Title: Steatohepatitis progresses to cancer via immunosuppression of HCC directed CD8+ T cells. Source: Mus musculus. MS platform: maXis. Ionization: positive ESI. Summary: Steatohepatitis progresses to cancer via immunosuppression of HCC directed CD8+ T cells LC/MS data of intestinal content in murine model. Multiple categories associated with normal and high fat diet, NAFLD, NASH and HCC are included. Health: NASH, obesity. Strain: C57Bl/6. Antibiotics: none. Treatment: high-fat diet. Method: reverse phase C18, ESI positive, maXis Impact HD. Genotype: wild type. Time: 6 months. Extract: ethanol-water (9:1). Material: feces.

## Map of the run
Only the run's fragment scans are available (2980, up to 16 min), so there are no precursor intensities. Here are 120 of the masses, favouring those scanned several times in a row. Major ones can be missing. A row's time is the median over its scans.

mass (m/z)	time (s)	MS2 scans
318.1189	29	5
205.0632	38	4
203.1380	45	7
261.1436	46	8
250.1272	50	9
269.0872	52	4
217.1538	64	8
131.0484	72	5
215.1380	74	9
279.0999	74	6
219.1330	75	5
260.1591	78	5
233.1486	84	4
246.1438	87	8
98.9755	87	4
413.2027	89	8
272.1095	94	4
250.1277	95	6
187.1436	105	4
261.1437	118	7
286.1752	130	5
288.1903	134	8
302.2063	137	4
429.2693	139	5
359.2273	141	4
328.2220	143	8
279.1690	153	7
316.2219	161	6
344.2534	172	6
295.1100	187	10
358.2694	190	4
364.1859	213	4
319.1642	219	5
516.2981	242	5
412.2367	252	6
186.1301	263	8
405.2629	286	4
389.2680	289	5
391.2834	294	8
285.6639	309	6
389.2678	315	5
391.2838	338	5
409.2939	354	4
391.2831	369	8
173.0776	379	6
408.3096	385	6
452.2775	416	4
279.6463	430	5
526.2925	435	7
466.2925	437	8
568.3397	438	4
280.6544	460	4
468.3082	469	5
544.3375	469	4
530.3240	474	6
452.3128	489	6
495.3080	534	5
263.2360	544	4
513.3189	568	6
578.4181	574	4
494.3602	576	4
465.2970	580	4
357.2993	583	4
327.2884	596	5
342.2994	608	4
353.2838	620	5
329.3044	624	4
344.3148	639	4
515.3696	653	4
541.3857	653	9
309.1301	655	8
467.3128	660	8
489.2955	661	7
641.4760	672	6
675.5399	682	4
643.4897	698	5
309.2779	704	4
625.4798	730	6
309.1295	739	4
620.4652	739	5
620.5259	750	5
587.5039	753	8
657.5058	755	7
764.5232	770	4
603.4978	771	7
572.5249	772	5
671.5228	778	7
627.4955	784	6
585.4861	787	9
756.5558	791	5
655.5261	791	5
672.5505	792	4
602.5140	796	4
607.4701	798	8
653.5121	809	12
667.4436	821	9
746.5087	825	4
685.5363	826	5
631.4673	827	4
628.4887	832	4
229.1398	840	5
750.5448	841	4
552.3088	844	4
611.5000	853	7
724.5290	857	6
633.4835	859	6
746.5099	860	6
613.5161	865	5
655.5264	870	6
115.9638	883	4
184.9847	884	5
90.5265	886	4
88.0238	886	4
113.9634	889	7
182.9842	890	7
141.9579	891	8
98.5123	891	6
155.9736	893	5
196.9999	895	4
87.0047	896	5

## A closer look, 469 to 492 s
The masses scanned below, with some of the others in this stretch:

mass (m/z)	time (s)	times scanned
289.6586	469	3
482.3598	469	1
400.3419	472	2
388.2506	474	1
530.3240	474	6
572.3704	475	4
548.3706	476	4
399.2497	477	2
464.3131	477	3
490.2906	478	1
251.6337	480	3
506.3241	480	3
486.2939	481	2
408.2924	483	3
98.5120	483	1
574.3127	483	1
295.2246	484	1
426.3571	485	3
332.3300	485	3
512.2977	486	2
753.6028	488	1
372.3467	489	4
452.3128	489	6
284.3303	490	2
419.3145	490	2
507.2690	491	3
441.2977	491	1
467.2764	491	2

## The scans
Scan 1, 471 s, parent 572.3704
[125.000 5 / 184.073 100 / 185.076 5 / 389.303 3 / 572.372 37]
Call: The ion is C30H55NO7P+. Confidence 0.99. Class: Glycerophospholipids.
Peaks: 125.000 = C2H6O4P+ | 184.073 = C5H15NO4P+ | 572.372 = precursor

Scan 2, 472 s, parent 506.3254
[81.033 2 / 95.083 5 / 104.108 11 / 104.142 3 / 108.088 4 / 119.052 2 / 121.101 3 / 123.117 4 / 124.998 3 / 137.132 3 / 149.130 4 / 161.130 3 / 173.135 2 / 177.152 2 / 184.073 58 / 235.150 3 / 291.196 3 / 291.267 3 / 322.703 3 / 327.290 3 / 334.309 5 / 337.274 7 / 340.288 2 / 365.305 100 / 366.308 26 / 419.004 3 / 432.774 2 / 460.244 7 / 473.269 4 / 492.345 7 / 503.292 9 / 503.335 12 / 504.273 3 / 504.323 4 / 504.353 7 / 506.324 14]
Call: The ion is C25H49NO7P+. Confidence 0.99. Class: Glycerophospholipids.
Peaks: 104.108 = C5H14NO+ | 184.073 = C5H15NO4P+ | 334.309 = C22H40NO+ | 337.274 = C21H37O3+ | 365.305 = C23H41O3+ | 506.324 = precursor

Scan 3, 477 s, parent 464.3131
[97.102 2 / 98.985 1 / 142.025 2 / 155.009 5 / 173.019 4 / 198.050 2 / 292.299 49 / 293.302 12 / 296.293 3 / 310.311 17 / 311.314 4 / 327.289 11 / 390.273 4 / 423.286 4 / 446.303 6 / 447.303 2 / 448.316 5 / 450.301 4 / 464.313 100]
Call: The ion is C23H47NO6P+. Confidence 1.00. Class: Glycerophospholipids.
Peaks: 97.102 = C7H13+ | 142.025 = C2H9NO4P+ | 155.009 = C3H8O5P+ | 173.019 = C3H10O6P+ | 292.299 = C20H38N+ | 296.293 = C19H38NO+ | 310.311 = C20H40NO+ | 327.289 = C20H39O3+ | 390.273 = C20H41NO4P+ loss of C3H6O2 | 423.286 = C21H44O6P+ loss of C2H3N | 446.303 = C23H45NO5P+ loss of H2O | 464.313 = precursor

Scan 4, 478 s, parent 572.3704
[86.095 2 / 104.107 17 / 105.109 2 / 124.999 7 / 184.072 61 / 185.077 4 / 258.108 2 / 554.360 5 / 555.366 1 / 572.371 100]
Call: Lipid: LPC 22:4 (C30H54NO7P, [M+H]+).
Peaks: 104.107 = C5H14NO+ | 124.999 = C2H6O4P+ | 184.072 = C5H15NO4P+ | 554.360 = C30H53NO6P+ loss of H2O | 572.371 = precursor

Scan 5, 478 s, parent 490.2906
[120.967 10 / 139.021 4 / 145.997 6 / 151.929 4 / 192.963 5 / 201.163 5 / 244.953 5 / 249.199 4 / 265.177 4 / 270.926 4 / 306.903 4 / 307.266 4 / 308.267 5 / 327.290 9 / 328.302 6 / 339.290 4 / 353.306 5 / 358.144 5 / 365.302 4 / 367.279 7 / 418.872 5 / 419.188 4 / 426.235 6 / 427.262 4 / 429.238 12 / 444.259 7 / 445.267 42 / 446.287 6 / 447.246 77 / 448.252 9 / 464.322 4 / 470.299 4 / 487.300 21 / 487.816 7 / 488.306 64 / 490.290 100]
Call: Likely formula C22H46NO7P ([M+Na]+, ion C22H46NNaO7P+). Confidence 0.80. Class: Glycerophospholipids.
Peaks: 120.967 = C2H2O4P+ | 145.997 = C2H6NNaO3P+ | 201.163 = C15H21+ | 327.290 = C20H39O3+ | 339.290 = C21H39O3+ | 365.302 = C21H42NaO3+ | 367.279 = C20H40NaO4+ | 429.238 = C20H39NaO6P+ loss of C2H7NO | 445.267 = C21H43NaO6P+ loss of CH3NO | 447.246 = C20H41NaO7P+ loss of C2H5N | 490.290 = precursor

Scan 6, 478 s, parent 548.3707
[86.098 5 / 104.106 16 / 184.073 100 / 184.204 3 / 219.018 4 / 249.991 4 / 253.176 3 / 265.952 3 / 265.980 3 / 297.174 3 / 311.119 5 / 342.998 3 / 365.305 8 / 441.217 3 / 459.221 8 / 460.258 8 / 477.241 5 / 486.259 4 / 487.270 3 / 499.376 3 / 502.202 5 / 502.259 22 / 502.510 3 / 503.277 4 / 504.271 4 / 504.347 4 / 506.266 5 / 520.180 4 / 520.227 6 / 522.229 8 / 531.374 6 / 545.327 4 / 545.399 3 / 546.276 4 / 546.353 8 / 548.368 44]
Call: Lipid: LPC 20:2 (C28H54NO7P, [M+H]+).
Peaks: 86.098 = C5H12N+ | 104.106 = C5H14NO+ | 184.073 = C5H15NO4P+ | 365.305 = C23H41O3+ | 548.368 = precursor

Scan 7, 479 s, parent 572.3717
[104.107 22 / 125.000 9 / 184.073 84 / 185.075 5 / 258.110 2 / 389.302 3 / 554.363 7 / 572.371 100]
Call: lysophosphatidylcholine; LPC 22:4; C30H54NO7P; [M+H]+. The chain is known only by its carbons and double bonds.
Peaks: 104.107 = C5H14NO+ | 125.000 = C2H6O4P+ | 184.073 = C5H15NO4P+ | 554.363 = C30H53NO6P+ loss of H2O | 572.371 = precursor

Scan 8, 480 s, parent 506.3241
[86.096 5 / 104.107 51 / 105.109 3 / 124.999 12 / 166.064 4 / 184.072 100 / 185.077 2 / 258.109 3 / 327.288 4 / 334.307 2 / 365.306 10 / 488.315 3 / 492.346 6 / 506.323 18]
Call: The ion is C25H49NO7P+. Confidence 1.00. Class: Glycerophospholipids.
Peaks: 86.096 = C5H12N+ | 104.107 = C5H14NO+ | 124.999 = C2H6O4P+ | 184.072 = C5H15NO4P+ | 365.306 = C23H41O3+ | 506.323 = precursor

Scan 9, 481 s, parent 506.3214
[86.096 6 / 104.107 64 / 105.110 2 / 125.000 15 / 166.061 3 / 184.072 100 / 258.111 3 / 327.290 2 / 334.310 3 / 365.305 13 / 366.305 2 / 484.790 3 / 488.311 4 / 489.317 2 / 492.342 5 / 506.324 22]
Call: The ion is C25H49NO7P+. Confidence 0.99. Class: Glycerophospholipids.
Peaks: 86.096 = C5H12N+ | 104.107 = C5H14NO+ | 125.000 = C2H6O4P+ | 184.072 = C5H15NO4P+ | 365.305 = C23H41O3+ | 488.311 = C25H47NO6P+ loss of H2O | 506.324 = precursor

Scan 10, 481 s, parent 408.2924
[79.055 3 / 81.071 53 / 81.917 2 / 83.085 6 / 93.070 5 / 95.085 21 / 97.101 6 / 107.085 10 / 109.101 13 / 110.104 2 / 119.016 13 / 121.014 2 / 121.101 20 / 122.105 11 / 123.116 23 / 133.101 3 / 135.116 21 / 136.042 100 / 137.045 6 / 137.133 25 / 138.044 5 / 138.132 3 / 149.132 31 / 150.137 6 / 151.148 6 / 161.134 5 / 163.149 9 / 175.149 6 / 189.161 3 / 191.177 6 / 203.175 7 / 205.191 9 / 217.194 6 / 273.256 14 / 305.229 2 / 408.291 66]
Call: Likely formula C24H41NO2S ([M+H]+, ion C24H42NO2S+). Confidence 0.96. Class: Prenol lipids.
Structure candidates for C24H41NO2S [M+H]+, most likely first: 0.33 COC(=O)C(N)CSCC=C(C)CCC=C(C)CCC=C(C)CCC=C(C)C | 0.05 COC(=O)C(CS)NCC=C(C)CCC=C(C)CCC=C(C)CCC=C(C)C | 0.03 COC(=O)C(N)CSC(C=C(C)CCC=C(C)C)CC=C(C)CCC=C(C)C | 0.59 none of these
Peaks: 81.071 = C6H9+ | 83.085 = C6H11+ | 93.070 = C7H9+ | 95.085 = C7H11+ | 97.101 = C7H13+ | 107.085 = C8H11+ | 109.101 = C8H13+ | 119.016 = C4H7O2S+ | 121.101 = C9H13+ | 123.116 = C9H15+ | 135.116 = C10H15+ | 136.042 = C4H10NO2S+ | 137.133 = C10H17+ | 149.132 = C11H17+ | 151.148 = C11H19+ | 175.149 = C13H19+ | 191.177 = C14H23+ | 217.194 = C16H25+ | 273.256 = C20H33+ | 408.291 = precursor

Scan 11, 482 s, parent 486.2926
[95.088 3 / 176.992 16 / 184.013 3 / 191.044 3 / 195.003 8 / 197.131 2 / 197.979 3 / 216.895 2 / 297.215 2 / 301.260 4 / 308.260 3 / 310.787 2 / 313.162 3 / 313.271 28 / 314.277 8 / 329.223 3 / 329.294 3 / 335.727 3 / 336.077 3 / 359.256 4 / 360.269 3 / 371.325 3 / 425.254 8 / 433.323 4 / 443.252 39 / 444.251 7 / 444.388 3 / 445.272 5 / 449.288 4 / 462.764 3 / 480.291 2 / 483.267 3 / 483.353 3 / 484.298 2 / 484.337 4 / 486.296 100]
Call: Tentatively the lipid LPE O-18:2 (C23H46NO6P, [M+Na]+). This scan alone may not settle the call. Confidence 0.60.
Peaks: 176.992 = C3H7NaO5P+ | 184.013 = C5H8NNaO3P+ | 191.044 = C5H13NaO4P+ | 313.271 = C19H37O3+ | 443.252 = C21H41NaO6P+ loss of C2H5N | 444.251 = C20H40NNaO6P+ loss of C3H6 | 445.272 = C23H42O6P+ | 486.296 = precursor

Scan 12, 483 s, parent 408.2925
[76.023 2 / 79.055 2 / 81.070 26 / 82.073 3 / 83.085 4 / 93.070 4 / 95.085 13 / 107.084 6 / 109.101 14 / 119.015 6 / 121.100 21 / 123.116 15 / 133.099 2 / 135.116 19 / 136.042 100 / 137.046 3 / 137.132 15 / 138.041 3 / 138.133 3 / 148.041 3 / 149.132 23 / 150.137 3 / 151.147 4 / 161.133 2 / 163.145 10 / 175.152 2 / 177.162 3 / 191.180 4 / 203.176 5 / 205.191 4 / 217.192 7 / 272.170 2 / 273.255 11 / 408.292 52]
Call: Likely formula C24H41NO2S ([M+H]+, ion C24H42NO2S+). Confidence 0.96. Class: Prenol lipids.
Structure candidates for C24H41NO2S [M+H]+, most likely first: 0.33 COC(=O)C(N)CSCC=C(C)CCC=C(C)CCC=C(C)CCC=C(C)C | 0.05 COC(=O)C(CS)NCC=C(C)CCC=C(C)CCC=C(C)CCC=C(C)C | 0.03 COC(=O)C(N)CSC(C=C(C)CCC=C(C)C)CC=C(C)CCC=C(C)C | 0.59 none of these
Peaks: 81.070 = C6H9+ | 83.085 = C6H11+ | 95.085 = C7H11+ | 107.084 = C8H11+ | 109.101 = C8H13+ | 119.015 = C4H7O2S+ | 121.100 = C9H13+ | 123.116 = C9H15+ | 135.116 = C10H15+ | 136.042 = C4H10NO2S+ | 137.132 = C10H17+ | 149.132 = C11H17+ | 273.255 = C20H33+ | 408.292 = precursor

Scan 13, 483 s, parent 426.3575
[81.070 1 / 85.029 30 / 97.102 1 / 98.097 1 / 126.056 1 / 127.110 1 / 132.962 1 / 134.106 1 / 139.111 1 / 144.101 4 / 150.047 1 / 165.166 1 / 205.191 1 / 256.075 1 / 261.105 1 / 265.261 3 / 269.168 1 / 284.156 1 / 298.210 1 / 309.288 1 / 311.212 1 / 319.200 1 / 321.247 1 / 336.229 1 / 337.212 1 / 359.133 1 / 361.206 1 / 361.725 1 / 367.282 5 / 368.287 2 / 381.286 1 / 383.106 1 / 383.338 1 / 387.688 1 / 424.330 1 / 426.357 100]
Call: [M+H]+ of CAR 18:1, C25H47NO4 (rule-based lipid annotation).
Peaks: 85.029 = C4H5O2+ | 139.111 = C9H15O+ | 144.101 = C7H14NO2+ | 367.282 = C22H39O4+ loss of C3H9N | 426.357 = precursor

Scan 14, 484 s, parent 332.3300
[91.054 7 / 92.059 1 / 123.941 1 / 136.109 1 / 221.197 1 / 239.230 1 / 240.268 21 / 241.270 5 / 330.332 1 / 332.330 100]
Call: [M]+ of C23H42N: Benzyl-dimethyl-tetradecylammonium, CCCCCCCCCCCCCC[N+](C)(C)Cc1ccccc1, or an isomer much like it. Confidence 0.97. Class: Benzene and substituted derivatives.
Peaks: 91.054 = C7H7+ | 240.268 = C16H34N+ loss of C7H8 | 332.330 = precursor

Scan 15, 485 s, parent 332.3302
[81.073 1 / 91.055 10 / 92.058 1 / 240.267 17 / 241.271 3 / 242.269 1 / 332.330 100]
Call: [M]+ of C23H42N: Benzyl-dimethyl-tetradecylammonium, CCCCCCCCCCCCCC[N+](C)(C)Cc1ccccc1, or an isomer much like it. Confidence 0.97. Class: Benzene and substituted derivatives.
Peaks: 91.055 = C7H7+ | 240.267 = C16H34N+ loss of C7H8 | 332.330 = precursor

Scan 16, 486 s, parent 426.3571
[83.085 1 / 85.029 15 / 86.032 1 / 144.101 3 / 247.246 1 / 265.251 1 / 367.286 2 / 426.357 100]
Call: The ion is C25H48NO4+. Confidence 1.00. Class: Fatty Acyls.
Peaks: 83.085 = C6H11+ | 85.029 = C4H5O2+ | 144.101 = C7H14NO2+ | 265.251 = C18H33O+ | 367.286 = C22H39O4+ loss of C3H9N | 426.357 = precursor

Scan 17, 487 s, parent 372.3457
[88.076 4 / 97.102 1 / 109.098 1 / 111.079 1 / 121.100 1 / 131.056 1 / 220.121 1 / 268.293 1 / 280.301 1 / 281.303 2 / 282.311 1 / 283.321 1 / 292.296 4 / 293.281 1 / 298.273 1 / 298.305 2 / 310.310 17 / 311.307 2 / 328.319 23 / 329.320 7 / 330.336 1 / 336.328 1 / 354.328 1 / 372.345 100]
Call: The ion is C22H46NO3+. Confidence 0.99.
Peaks: 88.076 = C4H10NO+ | 97.102 = C7H13+ | 280.301 = C19H38N+ loss of C3H8O3 | 292.296 = C20H38N+ | 310.310 = C20H40NO+ loss of C2H6O2 | 328.319 = C20H42NO2+ loss of C2H4O | 372.345 = precursor

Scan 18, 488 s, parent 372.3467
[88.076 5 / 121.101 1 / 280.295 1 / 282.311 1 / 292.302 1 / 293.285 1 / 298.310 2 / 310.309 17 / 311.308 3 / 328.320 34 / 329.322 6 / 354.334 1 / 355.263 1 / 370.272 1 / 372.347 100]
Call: The ion is C22H46NO3+. Confidence 0.99.
Peaks: 88.076 = C4H10NO+ | 298.310 = C19H40NO+ loss of C3H6O2 | 310.309 = C20H40NO+ loss of C2H6O2 | 328.320 = C20H42NO2+ loss of C2H4O | 372.347 = precursor

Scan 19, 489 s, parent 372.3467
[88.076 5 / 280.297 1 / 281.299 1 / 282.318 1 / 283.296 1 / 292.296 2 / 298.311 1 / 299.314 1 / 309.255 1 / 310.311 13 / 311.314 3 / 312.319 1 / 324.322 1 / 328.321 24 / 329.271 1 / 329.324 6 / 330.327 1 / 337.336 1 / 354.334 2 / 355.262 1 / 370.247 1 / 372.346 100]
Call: The ion is C22H46NO3+. Confidence 0.99.
Peaks: 88.076 = C4H10NO+ | 280.297 = C19H38N+ loss of C3H8O3 | 292.296 = C20H38N+ | 298.311 = C19H40NO+ loss of C3H6O2 | 310.311 = C20H40NO+ loss of C2H6O2 | 328.321 = C20H42NO2+ loss of C2H4O | 354.334 = C22H44NO2+ loss of H2O | 372.346 = precursor

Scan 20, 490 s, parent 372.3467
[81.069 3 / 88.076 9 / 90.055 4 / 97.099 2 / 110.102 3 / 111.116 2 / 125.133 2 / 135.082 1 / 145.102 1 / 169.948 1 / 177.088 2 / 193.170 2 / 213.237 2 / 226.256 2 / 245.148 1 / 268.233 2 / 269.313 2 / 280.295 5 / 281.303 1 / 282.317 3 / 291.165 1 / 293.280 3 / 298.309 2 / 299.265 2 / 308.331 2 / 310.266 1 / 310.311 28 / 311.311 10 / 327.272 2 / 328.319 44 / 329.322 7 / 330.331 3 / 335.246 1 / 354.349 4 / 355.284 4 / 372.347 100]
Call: The ion is C22H46NO3+. Confidence 0.99.
Peaks: 81.069 = C6H9+ | 88.076 = C4H10NO+ | 90.055 = C3H8NO2+ | 111.116 = C8H15+ | 125.133 = C9H17+ | 282.317 = C19H40N+ loss of C3H6O3 | 293.280 = C20H37O+ | 298.309 = C19H40NO+ loss of C3H6O2 | 308.331 = C21H42N+ loss of CH2O2 + H2O | 310.311 = C20H40NO+ loss of C2H6O2 | 328.319 = C20H42NO2+ loss of C2H4O | 372.347 = precursor

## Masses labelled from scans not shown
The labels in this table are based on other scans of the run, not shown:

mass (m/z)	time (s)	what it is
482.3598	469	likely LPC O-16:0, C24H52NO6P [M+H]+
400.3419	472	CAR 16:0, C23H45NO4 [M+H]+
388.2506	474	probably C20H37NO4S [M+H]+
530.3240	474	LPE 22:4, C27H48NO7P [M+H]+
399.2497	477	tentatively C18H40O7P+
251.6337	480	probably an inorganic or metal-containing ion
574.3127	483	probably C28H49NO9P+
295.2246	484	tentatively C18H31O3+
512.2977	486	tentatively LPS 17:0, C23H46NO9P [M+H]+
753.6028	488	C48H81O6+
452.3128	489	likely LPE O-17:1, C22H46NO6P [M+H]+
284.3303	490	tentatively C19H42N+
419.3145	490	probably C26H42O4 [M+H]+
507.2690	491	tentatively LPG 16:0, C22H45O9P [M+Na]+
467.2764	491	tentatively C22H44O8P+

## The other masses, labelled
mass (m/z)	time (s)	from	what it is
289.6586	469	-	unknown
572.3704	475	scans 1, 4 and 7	LPC 22:4, C30H54NO7P [M+H]+
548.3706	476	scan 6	LPC 20:2, C28H54NO7P [M+H]+
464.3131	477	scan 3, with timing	probably [M+H]+ of the molecule that gives 486.2939 (tentatively LPE O-18:2)
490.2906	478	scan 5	probably C22H46NO7P [M+Na]+
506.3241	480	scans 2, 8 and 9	C25H49NO7P+
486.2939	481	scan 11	tentatively LPE O-18:2, C23H46NO6P [M+Na]+
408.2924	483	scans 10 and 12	probably C24H41NO2S [M+H]+
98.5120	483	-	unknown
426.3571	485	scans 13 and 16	CAR 18:1, C25H47NO4 [M+H]+
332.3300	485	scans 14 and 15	Benzyl-dimethyl-tetradecylammonium or an isomer, C23H42N [M]+, usually a lab contaminant
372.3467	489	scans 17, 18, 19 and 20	C22H46NO3+
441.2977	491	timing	probably [M+Na]+ of the molecule that gives 419.3145 (C26H42O4)

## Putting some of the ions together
- At 481 s, 2 masses probably come from one molecule, tentatively LPE O-18:2 (C23H46NO6P): 486.2939 [M+Na]+ and 464.3131 [M+H]+.
- At 490 s, 2 masses probably come from one molecule, C26H42O4: 419.3145 [M+H]+ and 441.2977 [M+Na]+.